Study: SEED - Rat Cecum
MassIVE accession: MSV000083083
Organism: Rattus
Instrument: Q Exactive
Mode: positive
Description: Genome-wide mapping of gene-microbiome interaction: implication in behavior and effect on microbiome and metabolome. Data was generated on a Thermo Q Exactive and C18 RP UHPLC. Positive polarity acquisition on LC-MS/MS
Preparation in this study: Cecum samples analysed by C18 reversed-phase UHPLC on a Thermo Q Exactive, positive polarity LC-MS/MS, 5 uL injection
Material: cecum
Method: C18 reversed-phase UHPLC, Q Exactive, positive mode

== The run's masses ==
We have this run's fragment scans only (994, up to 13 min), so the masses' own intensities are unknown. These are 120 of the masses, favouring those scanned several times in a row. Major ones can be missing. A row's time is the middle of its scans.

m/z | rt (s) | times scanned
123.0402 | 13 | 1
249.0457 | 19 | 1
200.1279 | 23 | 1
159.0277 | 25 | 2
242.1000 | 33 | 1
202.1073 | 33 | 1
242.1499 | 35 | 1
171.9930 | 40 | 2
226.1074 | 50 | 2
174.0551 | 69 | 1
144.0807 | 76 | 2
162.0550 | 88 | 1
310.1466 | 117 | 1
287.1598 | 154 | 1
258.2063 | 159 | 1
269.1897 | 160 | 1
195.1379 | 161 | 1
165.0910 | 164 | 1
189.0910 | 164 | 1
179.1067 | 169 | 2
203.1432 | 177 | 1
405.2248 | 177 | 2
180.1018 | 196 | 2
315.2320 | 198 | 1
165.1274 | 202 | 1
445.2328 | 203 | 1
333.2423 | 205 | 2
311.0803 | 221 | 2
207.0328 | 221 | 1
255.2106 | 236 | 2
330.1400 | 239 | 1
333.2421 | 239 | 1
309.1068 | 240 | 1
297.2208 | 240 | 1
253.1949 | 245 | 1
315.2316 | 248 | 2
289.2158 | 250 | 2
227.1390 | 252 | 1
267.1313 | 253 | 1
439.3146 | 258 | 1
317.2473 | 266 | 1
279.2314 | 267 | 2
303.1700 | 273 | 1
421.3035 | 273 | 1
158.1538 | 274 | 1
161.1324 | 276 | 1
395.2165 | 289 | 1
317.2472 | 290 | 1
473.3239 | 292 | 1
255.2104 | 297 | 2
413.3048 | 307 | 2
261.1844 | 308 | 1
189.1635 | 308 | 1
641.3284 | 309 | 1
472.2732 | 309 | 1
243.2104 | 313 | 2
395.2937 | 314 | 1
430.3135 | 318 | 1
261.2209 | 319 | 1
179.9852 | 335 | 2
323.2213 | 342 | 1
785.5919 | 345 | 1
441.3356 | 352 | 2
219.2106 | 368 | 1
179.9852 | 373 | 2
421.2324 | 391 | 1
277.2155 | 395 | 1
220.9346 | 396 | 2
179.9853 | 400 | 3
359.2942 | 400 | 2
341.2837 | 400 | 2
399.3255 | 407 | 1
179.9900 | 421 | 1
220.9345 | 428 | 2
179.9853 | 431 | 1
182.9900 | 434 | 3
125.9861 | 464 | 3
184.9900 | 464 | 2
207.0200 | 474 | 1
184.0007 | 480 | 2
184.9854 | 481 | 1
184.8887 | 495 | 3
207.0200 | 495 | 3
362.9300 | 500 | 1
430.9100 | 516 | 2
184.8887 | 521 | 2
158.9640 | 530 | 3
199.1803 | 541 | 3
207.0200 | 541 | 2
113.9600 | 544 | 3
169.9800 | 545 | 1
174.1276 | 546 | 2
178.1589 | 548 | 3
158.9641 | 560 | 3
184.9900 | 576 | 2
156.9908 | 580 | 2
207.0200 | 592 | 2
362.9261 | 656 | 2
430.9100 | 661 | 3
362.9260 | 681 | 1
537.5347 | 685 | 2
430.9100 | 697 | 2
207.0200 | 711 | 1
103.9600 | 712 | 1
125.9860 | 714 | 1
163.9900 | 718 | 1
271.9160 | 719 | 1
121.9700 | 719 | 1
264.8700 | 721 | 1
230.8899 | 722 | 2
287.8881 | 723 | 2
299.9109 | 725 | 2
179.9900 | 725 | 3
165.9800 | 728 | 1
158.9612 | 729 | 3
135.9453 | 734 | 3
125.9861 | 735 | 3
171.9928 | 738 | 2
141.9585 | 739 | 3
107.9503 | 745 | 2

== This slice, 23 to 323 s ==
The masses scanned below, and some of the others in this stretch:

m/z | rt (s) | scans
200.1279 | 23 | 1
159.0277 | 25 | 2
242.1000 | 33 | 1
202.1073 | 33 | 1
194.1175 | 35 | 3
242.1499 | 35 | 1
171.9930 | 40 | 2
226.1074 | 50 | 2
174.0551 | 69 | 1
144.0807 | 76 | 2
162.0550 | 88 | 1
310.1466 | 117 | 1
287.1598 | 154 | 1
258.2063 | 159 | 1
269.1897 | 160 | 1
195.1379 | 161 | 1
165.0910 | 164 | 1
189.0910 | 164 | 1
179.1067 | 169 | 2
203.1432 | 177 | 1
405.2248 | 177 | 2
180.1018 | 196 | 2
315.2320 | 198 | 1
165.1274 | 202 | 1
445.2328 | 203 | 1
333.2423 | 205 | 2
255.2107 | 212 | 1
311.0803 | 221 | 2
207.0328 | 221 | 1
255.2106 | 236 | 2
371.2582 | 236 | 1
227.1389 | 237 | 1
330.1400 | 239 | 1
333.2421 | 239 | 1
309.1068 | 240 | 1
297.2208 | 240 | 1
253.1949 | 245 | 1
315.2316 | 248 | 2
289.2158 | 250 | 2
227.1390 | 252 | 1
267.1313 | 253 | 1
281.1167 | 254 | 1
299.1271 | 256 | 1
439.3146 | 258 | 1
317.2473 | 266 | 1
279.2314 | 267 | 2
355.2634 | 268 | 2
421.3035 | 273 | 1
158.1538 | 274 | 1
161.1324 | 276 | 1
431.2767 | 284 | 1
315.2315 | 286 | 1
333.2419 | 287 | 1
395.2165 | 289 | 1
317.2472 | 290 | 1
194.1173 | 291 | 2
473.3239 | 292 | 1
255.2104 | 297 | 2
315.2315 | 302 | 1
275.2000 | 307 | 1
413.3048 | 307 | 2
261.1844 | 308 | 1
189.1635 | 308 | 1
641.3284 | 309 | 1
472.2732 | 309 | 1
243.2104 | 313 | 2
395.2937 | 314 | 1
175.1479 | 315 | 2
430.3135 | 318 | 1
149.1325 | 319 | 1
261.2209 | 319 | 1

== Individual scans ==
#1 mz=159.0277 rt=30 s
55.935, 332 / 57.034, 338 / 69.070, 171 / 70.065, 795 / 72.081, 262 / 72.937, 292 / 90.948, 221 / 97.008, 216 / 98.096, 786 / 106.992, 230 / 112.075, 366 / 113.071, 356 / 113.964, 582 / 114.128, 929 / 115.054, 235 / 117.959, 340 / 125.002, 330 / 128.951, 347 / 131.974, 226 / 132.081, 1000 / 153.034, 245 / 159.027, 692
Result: Likely inorganic or metal-containing ion. A better scan would help confirm this.

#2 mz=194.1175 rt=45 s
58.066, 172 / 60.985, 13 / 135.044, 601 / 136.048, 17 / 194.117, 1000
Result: Ion C11H16NO2+, likely [M+H]+ of C11H15NO2; structure open.
Candidates for C11H15NO2 [M+H]+, with the chance of each: 1,3-Benzodioxolylbutanamine, CCC(N)Cc1ccc2c(c1)OCO2 22%; 3-[[ethyl(methyl)amino]methyl]benzoic acid, CCN(C)Cc1cccc(C(=O)O)c1 4%; other 74%
Fragment ions: 194.117 = precursor; 135.044 = C8H7O2+ loss of C3H9N; 58.066 = C3H8N+ loss of C8H8O2

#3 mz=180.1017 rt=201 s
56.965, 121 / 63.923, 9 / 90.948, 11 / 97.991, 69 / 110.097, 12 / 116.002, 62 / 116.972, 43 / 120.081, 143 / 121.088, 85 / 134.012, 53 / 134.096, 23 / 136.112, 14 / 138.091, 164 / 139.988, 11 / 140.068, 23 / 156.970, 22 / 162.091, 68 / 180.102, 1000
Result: Composition C10H14NO2+; not identified further.
Fragment ions: 180.102 = precursor; 162.091 = C10H12NO+ loss of H2O; 138.091 = C8H12NO+ loss of C2H2O; 136.112 = C9H14N+ loss of CO2; 134.096 = C9H12N+ loss of CH2O2; 121.088 = C8H11N+•; 120.081 = C8H10N+ loss of C2H4O2; 110.097 = C7H12N+ loss of C3H2O2

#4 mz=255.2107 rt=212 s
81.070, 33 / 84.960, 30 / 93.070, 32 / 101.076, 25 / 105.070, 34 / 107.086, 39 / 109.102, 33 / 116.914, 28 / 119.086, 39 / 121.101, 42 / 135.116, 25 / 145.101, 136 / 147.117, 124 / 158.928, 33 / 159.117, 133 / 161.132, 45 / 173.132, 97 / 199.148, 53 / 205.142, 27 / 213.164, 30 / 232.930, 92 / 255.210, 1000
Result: Composition C19H27+; not identified further.
Candidates for C19H30O2 [M+H-2H2O]+, with the chance of each: CC12C=CCC1C1C(O)CC3CC(O)CCC3(C)C1CC2 7%; CC12C=CC3C(CCC4CC(O)CCC43C)C1CCC2O 5%; Cetadiol, CC12CCC3C(CC=C4CC(O)CCC43C)C1CC(O)C2 3%; other 85%
Fragment ions: 255.210 = precursor; 213.164 = C16H21+ loss of C3H6; 199.148 = C15H19+ loss of C4H8; 173.132 = C13H17+ loss of C6H10; 161.132 = C12H17+ loss of C7H10; 159.117 = C12H15+ loss of C7H12; 147.117 = C11H15+ loss of C8H12; 145.101 = C11H13+ loss of C8H14; 135.116 = C10H15+ loss of C9H12; 121.101 = C9H13+ loss of C10H14; 119.086 = C9H11+ loss of C10H16; 109.102 = C8H13+ loss of C11H14; 107.086 = C8H11+ loss of C11H16; 105.070 = C8H9+ loss of C11H18; 93.070 = C7H9+ loss of C12H18; 81.070 = C6H9+ loss of C13H18

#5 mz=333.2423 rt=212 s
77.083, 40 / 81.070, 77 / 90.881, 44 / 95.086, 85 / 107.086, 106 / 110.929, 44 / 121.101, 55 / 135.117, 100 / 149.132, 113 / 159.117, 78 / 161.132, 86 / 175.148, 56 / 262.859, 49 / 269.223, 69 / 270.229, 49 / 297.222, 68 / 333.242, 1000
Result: Composition C21H33O3+; not identified further.
Candidates for C21H32O3 [M+H]+, with the chance of each: oxymetholone, CC12CC(=CO)C(=O)CC1CCC1C2CCC2(C)C1CCC2(C)O 23%; etienic acid methyl ester, COC(=O)C1CCC2C3CC=C4CC(O)CCC4(C)C3CCC12C 5%; COC(=O)C1(C)CCCC2(C)C1CCC1(C)C(C=O)C(C)=CCC12 4%; other 68%
Fragment ions: 333.242 = precursor; 297.222 = C21H29O+ loss of 2 H2O; 175.148 = C13H19+ loss of C8H14O3; 161.132 = C12H17+ loss of C9H16O3; 159.117 = C12H15+ loss of C9H18O3; 149.132 = C11H17+ loss of C10H16O3; 135.117 = C10H15+ loss of C11H18O3; 121.101 = C9H13+; 107.086 = C8H11+; 95.086 = C7H11+; 81.070 = C6H9+

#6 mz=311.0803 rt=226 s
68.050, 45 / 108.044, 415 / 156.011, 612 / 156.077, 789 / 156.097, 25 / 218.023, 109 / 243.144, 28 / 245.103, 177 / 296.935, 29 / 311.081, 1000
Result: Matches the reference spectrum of Sulfadimethoxine. Formula C12H14N4O4S, ion [M+H]+, structure c1cc(S(=O)(=O)Nc2cc(OC)nc(OC)n2)ccc1N. Compound class: Benzenoids > Benzene and substituted derivatives.
Fragment ions: 311.081 = precursor; 245.103 = C12H13N4O2+ loss of H2O2S; 218.023 = C6H8N3O4S+ loss of C6H7N; 156.077 = C6H10N3O2+ loss of C6H5NO2S; 156.011 = C6H6NO2S+ loss of C6H9N3O2; 108.044 = C6H6NO+

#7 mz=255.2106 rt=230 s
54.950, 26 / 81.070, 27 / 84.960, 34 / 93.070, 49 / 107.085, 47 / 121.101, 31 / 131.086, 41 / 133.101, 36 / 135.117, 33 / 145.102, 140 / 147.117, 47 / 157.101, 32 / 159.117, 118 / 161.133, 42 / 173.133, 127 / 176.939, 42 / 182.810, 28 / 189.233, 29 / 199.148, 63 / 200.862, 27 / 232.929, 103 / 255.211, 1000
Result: Composition C19H27+; not identified further.
Candidates for C19H30O2 [M+H-2H2O]+, with the chance of each: CC12C=CCC1C1C(O)CC3CC(O)CCC3(C)C1CC2 7%; CC12C=CC3C(CCC4CC(O)CCC43C)C1CCC2O 5%; Cetadiol, CC12CCC3C(CC=C4CC(O)CCC43C)C1CC(O)C2 3%; other 85%
Fragment ions: 255.211 = precursor; 199.148 = C15H19+ loss of C4H8; 173.133 = C13H17+ loss of C6H10; 161.133 = C12H17+ loss of C7H10; 159.117 = C12H15+ loss of C7H12; 157.101 = C12H13+ loss of C7H14; 147.117 = C11H15+ loss of C8H12; 145.102 = C11H13+ loss of C8H14; 135.117 = C10H15+ loss of C9H12; 133.101 = C10H13+ loss of C9H14; 131.086 = C10H11+ loss of C9H16; 121.101 = C9H13+ loss of C10H14; 107.085 = C8H11+ loss of C11H16; 93.070 = C7H9+ loss of C12H18; 81.070 = C6H9+ loss of C13H18

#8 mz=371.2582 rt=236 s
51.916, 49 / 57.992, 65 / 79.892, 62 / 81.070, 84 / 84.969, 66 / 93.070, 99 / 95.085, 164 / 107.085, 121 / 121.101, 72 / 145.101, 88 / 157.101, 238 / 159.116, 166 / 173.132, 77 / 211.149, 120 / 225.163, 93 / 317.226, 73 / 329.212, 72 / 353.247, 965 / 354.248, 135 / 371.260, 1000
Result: Composition C24H35O3+; not identified further. Class: Steroids and steroid derivatives.
Fragment ions: 371.260 = precursor; 353.247 = C24H33O2+ loss of H2O; 317.226 = C24H29+ loss of 3 H2O; 225.163 = C17H21+ loss of C7H14O3; 211.149 = C16H19+ loss of C8H16O3; 173.132 = C13H17+ loss of C11H18O3; 159.116 = C12H15+; 157.101 = C12H13+; 145.101 = C11H13+; 121.101 = C9H13+; 107.085 = C8H11+; 95.085 = C7H11+; 93.070 = C7H9+; 81.070 = C6H9+

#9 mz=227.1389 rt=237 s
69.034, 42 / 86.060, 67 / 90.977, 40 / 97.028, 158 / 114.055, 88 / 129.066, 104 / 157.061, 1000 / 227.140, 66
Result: Ion C11H19N2O3+, likely [M+H]+ of C11H18N2O3; structure open. Class: Azolidines.
Fragment ions: 227.140 = precursor; 157.061 = C6H9N2O3+ loss of C5H10; 129.066 = C5H9N2O2+ loss of C6H10O; 114.055 = C5H8NO2+ loss of C6H11NO; 97.028 = C5H5O2+ loss of C6H14N2O; 86.060 = C4H8NO+ loss of C7H11NO2; 69.034 = C4H5O+ loss of C7H14N2O2

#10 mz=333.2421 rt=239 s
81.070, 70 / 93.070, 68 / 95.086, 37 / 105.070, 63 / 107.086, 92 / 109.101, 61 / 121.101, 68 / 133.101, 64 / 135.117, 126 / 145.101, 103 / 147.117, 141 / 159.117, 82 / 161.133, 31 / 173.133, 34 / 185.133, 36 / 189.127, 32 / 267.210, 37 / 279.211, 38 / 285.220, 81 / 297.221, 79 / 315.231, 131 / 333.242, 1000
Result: C21H32O3, [M+H]+: Alfaxalone or an isomer (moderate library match). CC(=O)C1CCC2C3CCC4CC(O)CCC4(C)C3C(=O)CC12C. Class: Steroids and steroid derivatives.
Fragment ions: 333.242 = precursor; 315.231 = C21H31O2+ loss of H2O; 297.221 = C21H29O+ loss of 2 H2O; 279.211 = C21H27+ loss of 3 H2O; 185.133 = C14H17+ loss of C7H16O3; 173.133 = C13H17+ loss of C8H16O3; 159.117 = C12H15+ loss of C9H18O3; 147.117 = C11H15+ loss of C10H18O3; 145.101 = C11H13+ loss of C10H20O3; 135.117 = C10H15+ loss of C11H18O3; 133.101 = C10H13+; 121.101 = C9H13+; 109.101 = C8H13+; 107.086 = C8H11+; 105.070 = C8H9+; 95.086 = C7H11+; 93.070 = C7H9+; 81.070 = C6H9+

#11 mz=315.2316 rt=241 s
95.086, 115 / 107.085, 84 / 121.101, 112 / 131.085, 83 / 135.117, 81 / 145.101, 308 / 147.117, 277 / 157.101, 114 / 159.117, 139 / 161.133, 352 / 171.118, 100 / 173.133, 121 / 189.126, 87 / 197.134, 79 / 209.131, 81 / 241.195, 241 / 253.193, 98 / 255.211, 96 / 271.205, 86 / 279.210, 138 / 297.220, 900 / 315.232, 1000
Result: Composition C21H31O2+; not identified further.
Fragment ions: 315.232 = precursor; 297.220 = C21H29O+ loss of H2O; 279.210 = C21H27+ loss of 2 H2O; 271.205 = C19H27O+ loss of C2H4O; 255.211 = C19H27+ loss of C2H4O2; 241.195 = C18H25+ loss of C3H6O2; 173.133 = C13H17+ loss of C8H14O2; 171.118 = C13H15+ loss of C8H16O2; 161.133 = C12H17+ loss of C9H14O2; 159.117 = C12H15+ loss of C9H16O2; 157.101 = C12H13+ loss of C9H18O2; 147.117 = C11H15+ loss of C10H16O2; 145.101 = C11H13+ loss of C10H18O2; 135.117 = C10H15+ loss of C11H16O2; 131.085 = C10H11+ loss of C11H20O2; 121.101 = C9H13+ loss of C12H18O2; 107.085 = C8H11+; 95.086 = C7H11+

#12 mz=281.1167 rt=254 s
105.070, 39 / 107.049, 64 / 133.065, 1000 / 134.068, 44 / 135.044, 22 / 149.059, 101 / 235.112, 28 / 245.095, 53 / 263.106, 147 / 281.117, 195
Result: Composition C18H17O3+; not identified further. Class: Furanoid lignans.
Fragment ions: 281.117 = precursor; 263.106 = C18H15O2+ loss of H2O; 245.095 = C18H13O+ loss of 2 H2O; 149.059 = C9H9O2+ loss of C9H8O; 133.065 = C9H9O+ loss of C9H8O2; 107.049 = C7H7O+ loss of C11H10O2

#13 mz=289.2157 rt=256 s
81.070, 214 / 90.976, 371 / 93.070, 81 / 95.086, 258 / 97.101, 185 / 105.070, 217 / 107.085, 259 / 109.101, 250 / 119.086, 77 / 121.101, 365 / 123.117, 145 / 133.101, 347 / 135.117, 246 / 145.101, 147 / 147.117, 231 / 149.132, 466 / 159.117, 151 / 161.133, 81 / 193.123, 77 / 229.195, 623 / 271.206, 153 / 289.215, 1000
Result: Composition C19H29O2+; not identified further.
Candidates, with the chance of each: Oxandrolone, CC12COC(=O)CC1CCC1C2CCC2(C)C1CCC2(C)O as [M+H-H2O]+ 14%; CC1(C)CCC2=C1CCC1C2CCC2CC(=O)OCC21C as [M+H]+ 9%; other 77%
Fragment ions: 289.215 = precursor; 271.206 = C19H27O+ loss of H2O; 229.195 = C17H25+ loss of C2H4O2; 193.123 = C12H17O2+ loss of C7H12; 161.133 = C12H17+ loss of C7H12O2; 159.117 = C12H15+ loss of C7H14O2; 149.132 = C11H17+ loss of C8H12O2; 147.117 = C11H15+ loss of C8H14O2; 145.101 = C11H13+ loss of C8H16O2; 135.117 = C10H15+ loss of C9H14O2; 133.101 = C10H13+ loss of C9H16O2; 123.117 = C9H15+ loss of C10H14O2; 121.101 = C9H13+ loss of C10H16O2; 119.086 = C9H11+ loss of C10H18O2; 109.101 = C8H13+ loss of C11H16O2; 107.085 = C8H11+ loss of C11H18O2; 105.070 = C8H9+ loss of C11H20O2; 97.101 = C7H13+ loss of C12H16O2; 95.086 = C7H11+ loss of C12H18O2; 93.070 = C7H9+ loss of C12H20O2; 81.070 = C6H9+

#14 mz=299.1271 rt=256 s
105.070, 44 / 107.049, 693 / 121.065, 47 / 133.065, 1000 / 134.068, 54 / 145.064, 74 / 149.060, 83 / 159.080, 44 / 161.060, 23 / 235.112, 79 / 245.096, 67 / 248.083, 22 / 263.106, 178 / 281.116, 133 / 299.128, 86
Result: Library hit: Enterolactone; C18H18O4; [M+H]+; c1cc(O)cc(CC2C(=O)OCC2Cc2cccc(O)c2)c1. Class: Lignans, neolignans and related compounds / Furanoid lignans.
Fragment ions: 299.128 = precursor; 281.116 = C18H17O3+ loss of H2O; 263.106 = C18H15O2+ loss of 2 H2O; 245.096 = C18H13O+ loss of 3 H2O; 235.112 = C17H15O+ loss of CH2O2 + H2O; 161.060 = C10H9O2+ loss of C8H10O2; 159.080 = C11H11O+ loss of C7H8O3; 149.060 = C9H9O2+ loss of C9H10O2; 145.064 = C10H9O+ loss of C8H10O3; 133.065 = C9H9O+ loss of C9H10O3; 121.065 = C8H9O+ loss of C10H10O3; 107.049 = C7H7O+ loss of C11H12O3; 105.070 = C8H9+ loss of C10H10O4

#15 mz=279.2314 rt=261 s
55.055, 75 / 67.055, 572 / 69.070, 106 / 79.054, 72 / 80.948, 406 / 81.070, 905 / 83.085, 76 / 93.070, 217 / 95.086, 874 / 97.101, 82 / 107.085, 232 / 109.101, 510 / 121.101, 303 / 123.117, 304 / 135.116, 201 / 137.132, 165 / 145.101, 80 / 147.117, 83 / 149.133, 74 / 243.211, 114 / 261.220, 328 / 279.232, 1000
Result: Composition C18H31O2+; not identified further. Class: Fatty Acyls.
Fragment ions: 279.232 = precursor; 243.211 = C18H27+ loss of 2 H2O; 149.133 = C11H17+ loss of C7H14O2; 147.117 = C11H15+ loss of C7H16O2; 145.101 = C11H13+; 137.132 = C10H17+ loss of C8H14O2; 135.116 = C10H15+ loss of C8H16O2; 123.117 = C9H15+ loss of C9H16O2; 121.101 = C9H13+ loss of C9H18O2; 109.101 = C8H13+ loss of C10H18O2; 107.085 = C8H11+ loss of C10H20O2; 97.101 = C7H13+ loss of C11H18O2; 95.086 = C7H11+ loss of C11H20O2; 93.070 = C7H9+ loss of C11H22O2; 83.085 = C6H11+ loss of C12H20O2; 81.070 = C6H9+ loss of C12H22O2; 79.054 = C6H7+; 69.070 = C5H9+; 67.055 = C5H7+; 55.055 = C4H7+

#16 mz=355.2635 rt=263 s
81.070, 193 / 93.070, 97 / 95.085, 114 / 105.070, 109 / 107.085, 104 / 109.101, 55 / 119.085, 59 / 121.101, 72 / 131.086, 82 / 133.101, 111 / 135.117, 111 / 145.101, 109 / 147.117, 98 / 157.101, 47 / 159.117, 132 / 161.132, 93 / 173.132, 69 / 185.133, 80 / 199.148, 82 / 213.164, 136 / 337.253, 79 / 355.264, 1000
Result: Composition C24H35O2+; not identified further. Class: Steroids and steroid derivatives.
Fragment ions: 355.264 = precursor; 337.253 = C24H33O+ loss of H2O; 213.164 = C16H21+ loss of C8H14O2; 199.148 = C15H19+ loss of C9H16O2; 185.133 = C14H17+ loss of C10H18O2; 173.132 = C13H17+ loss of C11H18O2; 161.132 = C12H17+ loss of C12H18O2; 159.117 = C12H15+ loss of C12H20O2; 157.101 = C12H13+ loss of C12H22O2; 147.117 = C11H15+; 145.101 = C11H13+; 135.117 = C10H15+; 133.101 = C10H13+; 131.086 = C10H11+; 121.101 = C9H13+; 119.085 = C9H11+; 109.101 = C8H13+; 107.085 = C8H11+; 105.070 = C8H9+; 95.085 = C7H11+; 93.070 = C7H9+; 81.070 = C6H9+

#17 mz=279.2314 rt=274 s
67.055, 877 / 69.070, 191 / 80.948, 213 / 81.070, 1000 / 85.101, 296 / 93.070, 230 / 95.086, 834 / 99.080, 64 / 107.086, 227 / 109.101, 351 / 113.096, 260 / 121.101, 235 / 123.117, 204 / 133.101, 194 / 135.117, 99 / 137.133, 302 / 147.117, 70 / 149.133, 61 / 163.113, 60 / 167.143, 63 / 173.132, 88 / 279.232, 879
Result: Composition C18H31O2+; not identified further. Class: Fatty Acyls.
Fragment ions: 279.232 = precursor; 167.143 = C11H19O+ loss of C7H12O; 149.133 = C11H17+ loss of C7H14O2; 147.117 = C11H15+ loss of C7H16O2; 137.133 = C10H17+ loss of C8H14O2; 135.117 = C10H15+ loss of C8H16O2; 133.101 = C10H13+ loss of C8H18O2; 123.117 = C9H15+ loss of C9H16O2; 121.101 = C9H13+ loss of C9H18O2; 113.096 = C7H13O+ loss of C11H18O; 109.101 = C8H13+ loss of C10H18O2; 107.086 = C8H11+ loss of C10H20O2; 99.080 = C6H11O+ loss of C12H20O; 95.086 = C7H11+ loss of C11H20O2; 93.070 = C7H9+ loss of C11H22O2; 85.101 = C6H13+ loss of C12H18O2; 81.070 = C6H9+ loss of C12H22O2; 69.070 = C5H9+; 67.055 = C5H7+

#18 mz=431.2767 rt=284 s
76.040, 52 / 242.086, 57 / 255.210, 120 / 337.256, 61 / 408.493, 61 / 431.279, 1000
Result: Best ion formula, uncertain: C24H40NaO5+. A better scan would help confirm this.

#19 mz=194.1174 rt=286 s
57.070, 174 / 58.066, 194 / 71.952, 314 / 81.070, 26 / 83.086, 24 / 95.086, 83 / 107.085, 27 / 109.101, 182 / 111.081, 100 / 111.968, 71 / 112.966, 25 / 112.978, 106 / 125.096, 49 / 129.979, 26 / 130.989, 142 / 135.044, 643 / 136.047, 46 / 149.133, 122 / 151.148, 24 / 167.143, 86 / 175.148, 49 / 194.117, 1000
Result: Ion C11H16NO2+, likely [M]+ of C11H16NO2; structure open.
Candidates for C11H16NO2 [M]+, with the chance of each: (4-carboxyphenyl)methyl-trimethylazanium, C[N+](C)(C)Cc1ccc(C(=O)O)cc1 46%; other 54%
Fragment ions: 194.117 = precursor; 135.044 = C8H7O2+ loss of C3H9N; 125.096 = C8H13O+ loss of C3H3NO; 111.081 = C7H11O+ loss of C4H5NO; 109.101 = C8H13+ loss of C3H3NO2; 107.085 = C8H11+ loss of C3H5NO2; 95.086 = C7H11+ loss of C4H5NO2; 81.070 = C6H9+ loss of C5H7NO2; 58.066 = C3H8N+ loss of C8H8O2; 57.070 = C4H9+ loss of C7H7NO2

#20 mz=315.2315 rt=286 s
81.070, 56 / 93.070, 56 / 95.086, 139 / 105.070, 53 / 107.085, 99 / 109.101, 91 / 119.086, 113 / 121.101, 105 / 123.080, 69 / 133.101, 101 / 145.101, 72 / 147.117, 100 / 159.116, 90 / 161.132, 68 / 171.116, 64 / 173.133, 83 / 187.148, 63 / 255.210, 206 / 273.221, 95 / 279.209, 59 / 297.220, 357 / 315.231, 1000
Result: Composition C21H31O2+; not identified further. Class: Steroids and steroid derivatives.
Fragment ions: 315.231 = precursor; 297.220 = C21H29O+ loss of H2O; 273.221 = C19H29O+ loss of C2H2O; 255.210 = C19H27+ loss of C2H4O2; 187.148 = C14H19+ loss of C7H12O2; 173.133 = C13H17+ loss of C8H14O2; 171.116 = C13H15+ loss of C8H16O2; 161.132 = C12H17+ loss of C9H14O2; 159.116 = C12H15+ loss of C9H16O2; 147.117 = C11H15+ loss of C10H16O2; 145.101 = C11H13+ loss of C10H18O2; 133.101 = C10H13+ loss of C11H18O2; 123.080 = C8H11O+ loss of C13H20O; 121.101 = C9H13+ loss of C12H18O2; 119.086 = C9H11+ loss of C12H20O2; 109.101 = C8H13+; 107.085 = C8H11+; 105.070 = C8H9+; 95.086 = C7H11+; 93.070 = C7H9+; 81.070 = C6H9+

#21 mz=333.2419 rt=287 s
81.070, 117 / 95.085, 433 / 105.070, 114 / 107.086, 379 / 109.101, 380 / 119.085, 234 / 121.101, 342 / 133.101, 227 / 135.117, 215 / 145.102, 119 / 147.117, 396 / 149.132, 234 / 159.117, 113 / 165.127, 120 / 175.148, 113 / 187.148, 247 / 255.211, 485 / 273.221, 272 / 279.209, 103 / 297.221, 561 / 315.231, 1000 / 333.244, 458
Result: Ion C21H33O3+, likely [M+H]+ of C21H32O3; structure open.
Candidates for C21H32O3 [M+H]+, with the chance of each: Alfaxalone, CC(=O)C1CCC2C3CCC4CC(O)CCC4(C)C3C(=O)CC12C 24%; CC(=O)C1CCC2C3CCC4CCC(O)CC4(C)C3C(=O)CC12C 6%; CC(=O)C1CCC2C3CCC4CCCC(O)C4(C)C3C(=O)CC12C 5%; CC(=O)C1CCC2C3CCC4CC(O)C(=O)CC4(C)C3CCC12C 5%; CC(=O)C1CCC2(C)C(CCC3C4CCC(=O)OC4(C)CCC32)C1 (in silico) 3%; other 57%
Fragment ions: 333.244 = precursor; 315.231 = C21H31O2+ loss of H2O; 297.221 = C21H29O+ loss of 2 H2O; 273.221 = C19H29O+ loss of C2H4O2; 255.211 = C19H27+ loss of C2H6O3; 187.148 = C14H19+ loss of C7H14O3; 175.148 = C13H19+ loss of C8H14O3; 165.127 = C11H17O+ loss of C10H16O2; 159.117 = C12H15+ loss of C9H18O3; 149.132 = C11H17+ loss of C10H16O3; 147.117 = C11H15+ loss of C10H18O3; 145.102 = C11H13+ loss of C10H20O3; 135.117 = C10H15+ loss of C11H18O3; 133.101 = C10H13+; 121.101 = C9H13+; 119.085 = C9H11+; 109.101 = C8H13+; 107.086 = C8H11+; 105.070 = C8H9+; 95.085 = C7H11+; 81.070 = C6H9+

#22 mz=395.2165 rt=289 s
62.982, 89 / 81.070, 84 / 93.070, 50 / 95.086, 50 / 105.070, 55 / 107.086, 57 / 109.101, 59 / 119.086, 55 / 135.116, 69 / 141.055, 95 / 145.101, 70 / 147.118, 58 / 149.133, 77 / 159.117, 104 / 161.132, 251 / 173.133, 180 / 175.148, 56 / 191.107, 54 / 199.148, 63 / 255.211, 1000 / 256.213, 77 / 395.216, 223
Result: Fragments with one fitting formula: 173.133 C13H17+, 161.132 C12H17+, 159.117 C12H15+, 145.101 C11H13+, 141.055 C7H9O3+, 135.116 C10H15+, 119.086 C9H11+, 109.101 C8H13+, 107.086 C8H11+, 105.070 C8H9+, 95.086 C7H11+, 93.070 C7H9+, 81.070 C6H9+. Formula candidates: C20H31N2O6+, score 0.11. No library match.

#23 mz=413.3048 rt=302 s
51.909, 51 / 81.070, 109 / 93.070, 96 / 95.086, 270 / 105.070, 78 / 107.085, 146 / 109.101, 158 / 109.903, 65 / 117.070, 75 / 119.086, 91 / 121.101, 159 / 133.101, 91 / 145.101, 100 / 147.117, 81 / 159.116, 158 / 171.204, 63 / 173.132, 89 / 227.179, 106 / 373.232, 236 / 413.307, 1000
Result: Composition C27H41O3+; not identified further.
Candidates for C27H44O5 [M+H-2H2O]+, with the chance of each: CC(CC(=O)OCC=CCO)C1CCC2C3CCC4CC(O)CCC4(C)C3CC(O)C12C 11%; C=CCOC(=O)CCC(C)C1CCC2C3C(O)CC4CC(O)CCC4(C)C3CC(O)C12C 4%; other 85%
Fragment ions: 413.307 = precursor; 227.179 = C17H23+ loss of C10H18O3; 173.132 = C13H17+; 159.116 = C12H15+; 147.117 = C11H15+; 145.101 = C11H13+; 133.101 = C10H13+; 121.101 = C9H13+; 119.086 = C9H11+; 117.070 = C9H9+; 109.101 = C8H13+; 107.085 = C8H11+; 105.070 = C8H9+; 95.086 = C7H11+; 93.070 = C7H9+; 81.070 = C6H9+

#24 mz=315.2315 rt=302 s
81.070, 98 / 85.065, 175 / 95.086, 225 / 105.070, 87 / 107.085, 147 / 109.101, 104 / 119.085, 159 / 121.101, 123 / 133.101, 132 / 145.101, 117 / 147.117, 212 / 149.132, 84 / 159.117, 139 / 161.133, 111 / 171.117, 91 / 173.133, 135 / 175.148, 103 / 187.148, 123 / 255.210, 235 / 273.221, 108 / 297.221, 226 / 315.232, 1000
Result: Composition C21H31O2+; not identified further. Class: Steroids and steroid derivatives.
Fragment ions: 315.232 = precursor; 297.221 = C21H29O+ loss of H2O; 273.221 = C19H29O+ loss of C2H2O; 255.210 = C19H27+ loss of C2H4O2; 187.148 = C14H19+ loss of C7H12O2; 175.148 = C13H19+ loss of C8H12O2; 173.133 = C13H17+ loss of C8H14O2; 171.117 = C13H15+ loss of C8H16O2; 161.133 = C12H17+ loss of C9H14O2; 159.117 = C12H15+ loss of C9H16O2; 149.132 = C11H17+ loss of C10H14O2; 147.117 = C11H15+ loss of C10H16O2; 145.101 = C11H13+ loss of C10H18O2; 133.101 = C10H13+ loss of C11H18O2; 121.101 = C9H13+ loss of C12H18O2; 119.085 = C9H11+ loss of C12H20O2; 109.101 = C8H13+; 107.085 = C8H11+; 105.070 = C8H9+; 95.086 = C7H11+; 85.065 = C5H9O+; 81.070 = C6H9+

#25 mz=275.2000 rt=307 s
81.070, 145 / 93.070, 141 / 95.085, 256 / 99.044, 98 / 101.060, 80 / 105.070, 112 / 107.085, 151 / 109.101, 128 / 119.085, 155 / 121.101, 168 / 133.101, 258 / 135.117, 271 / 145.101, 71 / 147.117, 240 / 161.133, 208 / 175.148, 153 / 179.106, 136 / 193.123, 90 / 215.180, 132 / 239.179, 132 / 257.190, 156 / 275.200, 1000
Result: Level 4: C18H27O2+.
Fragment ions: 275.200 = precursor; 257.190 = C18H25O+ loss of H2O; 239.179 = C18H23+ loss of 2 H2O; 215.180 = C16H23+ loss of C2H4O2; 193.123 = C12H17O2+ loss of C6H10; 179.106 = C11H15O2+ loss of C7H12; 175.148 = C13H19+ loss of C5H8O2; 161.133 = C12H17+ loss of C6H10O2; 147.117 = C11H15+ loss of C7H12O2; 145.101 = C11H13+ loss of C7H14O2; 135.117 = C10H15+ loss of C8H12O2; 133.101 = C10H13+ loss of C8H14O2; 121.101 = C9H13+ loss of C9H14O2; 119.085 = C9H11+ loss of C9H16O2; 109.101 = C8H13+ loss of C10H14O2; 107.085 = C8H11+ loss of C10H16O2; 105.070 = C8H9+ loss of C10H18O2; 101.060 = C5H9O2+ loss of C13H18; 99.044 = C5H7O2+ loss of C13H20; 95.085 = C7H11+ loss of C11H16O2; 93.070 = C7H9+ loss of C11H18O2; 81.070 = C6H9+ loss of C12H18O2

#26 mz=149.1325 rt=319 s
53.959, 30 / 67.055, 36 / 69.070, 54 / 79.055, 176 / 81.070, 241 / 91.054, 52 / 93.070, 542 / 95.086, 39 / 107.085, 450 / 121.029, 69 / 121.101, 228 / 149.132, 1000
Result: Composition C11H17+; not identified further.
Fragment ions: 149.132 = precursor; 121.101 = C9H13+ loss of C2H4; 107.085 = C8H11+ loss of C3H6; 95.086 = C7H11+ loss of C4H6; 93.070 = C7H9+ loss of C4H8; 91.054 = C7H7+ loss of C4H10; 81.070 = C6H9+ loss of C5H8; 79.055 = C6H7+ loss of C5H10; 69.070 = C5H9+ loss of C6H8; 67.055 = C5H7+ loss of C6H10

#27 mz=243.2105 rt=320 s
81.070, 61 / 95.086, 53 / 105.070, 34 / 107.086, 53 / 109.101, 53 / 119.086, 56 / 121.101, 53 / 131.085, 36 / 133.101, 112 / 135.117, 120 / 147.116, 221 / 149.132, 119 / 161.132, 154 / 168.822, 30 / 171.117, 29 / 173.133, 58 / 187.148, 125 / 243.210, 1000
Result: Composition C18H27+; not identified further.
Fragment ions: 243.210 = precursor; 187.148 = C14H19+ loss of C4H8; 173.133 = C13H17+ loss of C5H10; 171.117 = C13H15+ loss of C5H12; 161.132 = C12H17+ loss of C6H10; 149.132 = C11H17+ loss of C7H10; 147.116 = C11H15+ loss of C7H12; 135.117 = C10H15+ loss of C8H12; 133.101 = C10H13+ loss of C8H14; 131.085 = C10H11+ loss of C8H16; 121.101 = C9H13+ loss of C9H14; 119.086 = C9H11+ loss of C9H16; 109.101 = C8H13+ loss of C10H14; 107.086 = C8H11+ loss of C10H16; 105.070 = C8H9+ loss of C10H18; 95.086 = C7H11+ loss of C11H16; 81.070 = C6H9+ loss of C12H18

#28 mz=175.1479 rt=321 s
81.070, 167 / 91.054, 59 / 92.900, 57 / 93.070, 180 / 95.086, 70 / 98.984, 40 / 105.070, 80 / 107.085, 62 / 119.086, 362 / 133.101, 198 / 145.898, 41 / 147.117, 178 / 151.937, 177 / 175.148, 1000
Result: Composition C13H19+; not identified further.
Fragment ions: 175.148 = precursor; 147.117 = C11H15+ loss of C2H4; 133.101 = C10H13+ loss of C3H6; 119.086 = C9H11+ loss of C4H8; 107.085 = C8H11+ loss of C5H8; 105.070 = C8H9+ loss of C5H10; 95.086 = C7H11+ loss of C6H8; 93.070 = C7H9+ loss of C6H10; 91.054 = C7H7+ loss of C6H12; 81.070 = C6H9+ loss of C7H10

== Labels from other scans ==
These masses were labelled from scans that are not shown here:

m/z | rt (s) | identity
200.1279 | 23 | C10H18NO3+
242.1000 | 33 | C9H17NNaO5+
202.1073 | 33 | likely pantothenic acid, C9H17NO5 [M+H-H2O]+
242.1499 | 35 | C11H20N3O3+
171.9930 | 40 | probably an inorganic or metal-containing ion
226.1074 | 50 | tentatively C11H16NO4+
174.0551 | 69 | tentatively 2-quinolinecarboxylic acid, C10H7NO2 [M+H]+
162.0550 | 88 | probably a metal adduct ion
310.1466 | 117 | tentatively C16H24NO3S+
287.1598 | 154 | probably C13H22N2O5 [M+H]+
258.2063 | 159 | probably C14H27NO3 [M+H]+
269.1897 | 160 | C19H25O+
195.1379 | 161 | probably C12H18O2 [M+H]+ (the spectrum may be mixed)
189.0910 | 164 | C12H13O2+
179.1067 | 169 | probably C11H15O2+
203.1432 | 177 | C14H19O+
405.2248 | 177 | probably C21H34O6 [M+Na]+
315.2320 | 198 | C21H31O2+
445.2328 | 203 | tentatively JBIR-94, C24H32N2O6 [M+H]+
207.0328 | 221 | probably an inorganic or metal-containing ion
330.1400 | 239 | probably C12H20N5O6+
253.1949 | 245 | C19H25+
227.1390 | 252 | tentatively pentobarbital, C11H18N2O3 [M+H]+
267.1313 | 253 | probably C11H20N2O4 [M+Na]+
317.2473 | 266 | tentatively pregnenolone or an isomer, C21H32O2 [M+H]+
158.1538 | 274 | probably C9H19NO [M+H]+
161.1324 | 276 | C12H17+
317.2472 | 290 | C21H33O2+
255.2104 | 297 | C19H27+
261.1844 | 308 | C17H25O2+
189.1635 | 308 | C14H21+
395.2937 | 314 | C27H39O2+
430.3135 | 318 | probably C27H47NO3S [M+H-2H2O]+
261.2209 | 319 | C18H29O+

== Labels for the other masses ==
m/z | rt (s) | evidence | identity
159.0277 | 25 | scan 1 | probably an inorganic or metal-containing ion
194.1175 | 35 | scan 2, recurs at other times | probably C11H15NO2 [M+H]+ (perhaps background, or a peak's tail)
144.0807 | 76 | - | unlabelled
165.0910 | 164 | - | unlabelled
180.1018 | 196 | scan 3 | C10H14NO2+
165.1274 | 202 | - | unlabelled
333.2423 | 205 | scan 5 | C21H33O3+
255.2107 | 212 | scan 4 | C19H27+
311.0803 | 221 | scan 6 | putatively Sulfadimethoxine, C12H14N4O4S [M+H]+, often an added standard
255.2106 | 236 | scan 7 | C19H27+
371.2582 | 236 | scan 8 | C24H35O3+
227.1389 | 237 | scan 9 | probably C11H18N2O3 [M+H]+
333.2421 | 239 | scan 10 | tentatively Alfaxalone or an isomer, C21H32O3 [M+H]+
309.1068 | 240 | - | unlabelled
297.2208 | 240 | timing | probably [M+H-2H2O]+ of the molecule that gives 333.2421 (tentatively Alfaxalone or an isomer)
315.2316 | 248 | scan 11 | C21H31O2+
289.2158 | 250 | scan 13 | C19H29O2+
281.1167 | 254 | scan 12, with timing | probably [M+H-H2O]+ of the molecule that gives 299.1271 (putatively Enterolactone)
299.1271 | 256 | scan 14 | putatively Enterolactone, C18H18O4 [M+H]+
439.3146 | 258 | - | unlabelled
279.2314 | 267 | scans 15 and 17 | C18H31O2+
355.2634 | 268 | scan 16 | C24H35O2+
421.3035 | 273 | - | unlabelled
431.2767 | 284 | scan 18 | tentatively C24H40NaO5+
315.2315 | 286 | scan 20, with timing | probably [M+H-H2O]+ of the molecule that gives 333.2419 (C21H32O3)
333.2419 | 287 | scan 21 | probably C21H32O3 [M+H]+
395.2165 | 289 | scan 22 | unlabelled
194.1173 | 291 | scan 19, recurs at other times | probably C11H16NO2 [M]+ (perhaps background, or a peak's tail)
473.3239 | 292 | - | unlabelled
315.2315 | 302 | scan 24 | C21H31O2+
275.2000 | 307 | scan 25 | C18H27O2+
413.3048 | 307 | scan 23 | C27H41O3+
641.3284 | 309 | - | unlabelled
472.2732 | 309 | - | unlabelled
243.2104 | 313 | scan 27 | C18H27+
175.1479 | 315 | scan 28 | C13H19+
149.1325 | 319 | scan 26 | C11H17+

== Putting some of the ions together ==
- At 239 s, 2 masses probably come from one molecule, tentatively Alfaxalone or an isomer (C21H32O3): 333.2421 [M+H]+ and 297.2208 [M+H-2H2O]+.
- At 256 s, 2 masses probably come from one molecule, putatively Enterolactone (C18H18O4): 299.1271 [M+H]+ and 281.1167 [M+H-H2O]+.
- At 287 s, 2 masses probably come from one molecule, C21H32O3: 333.2419 [M+H]+ and 315.2315 [M+H-H2O]+.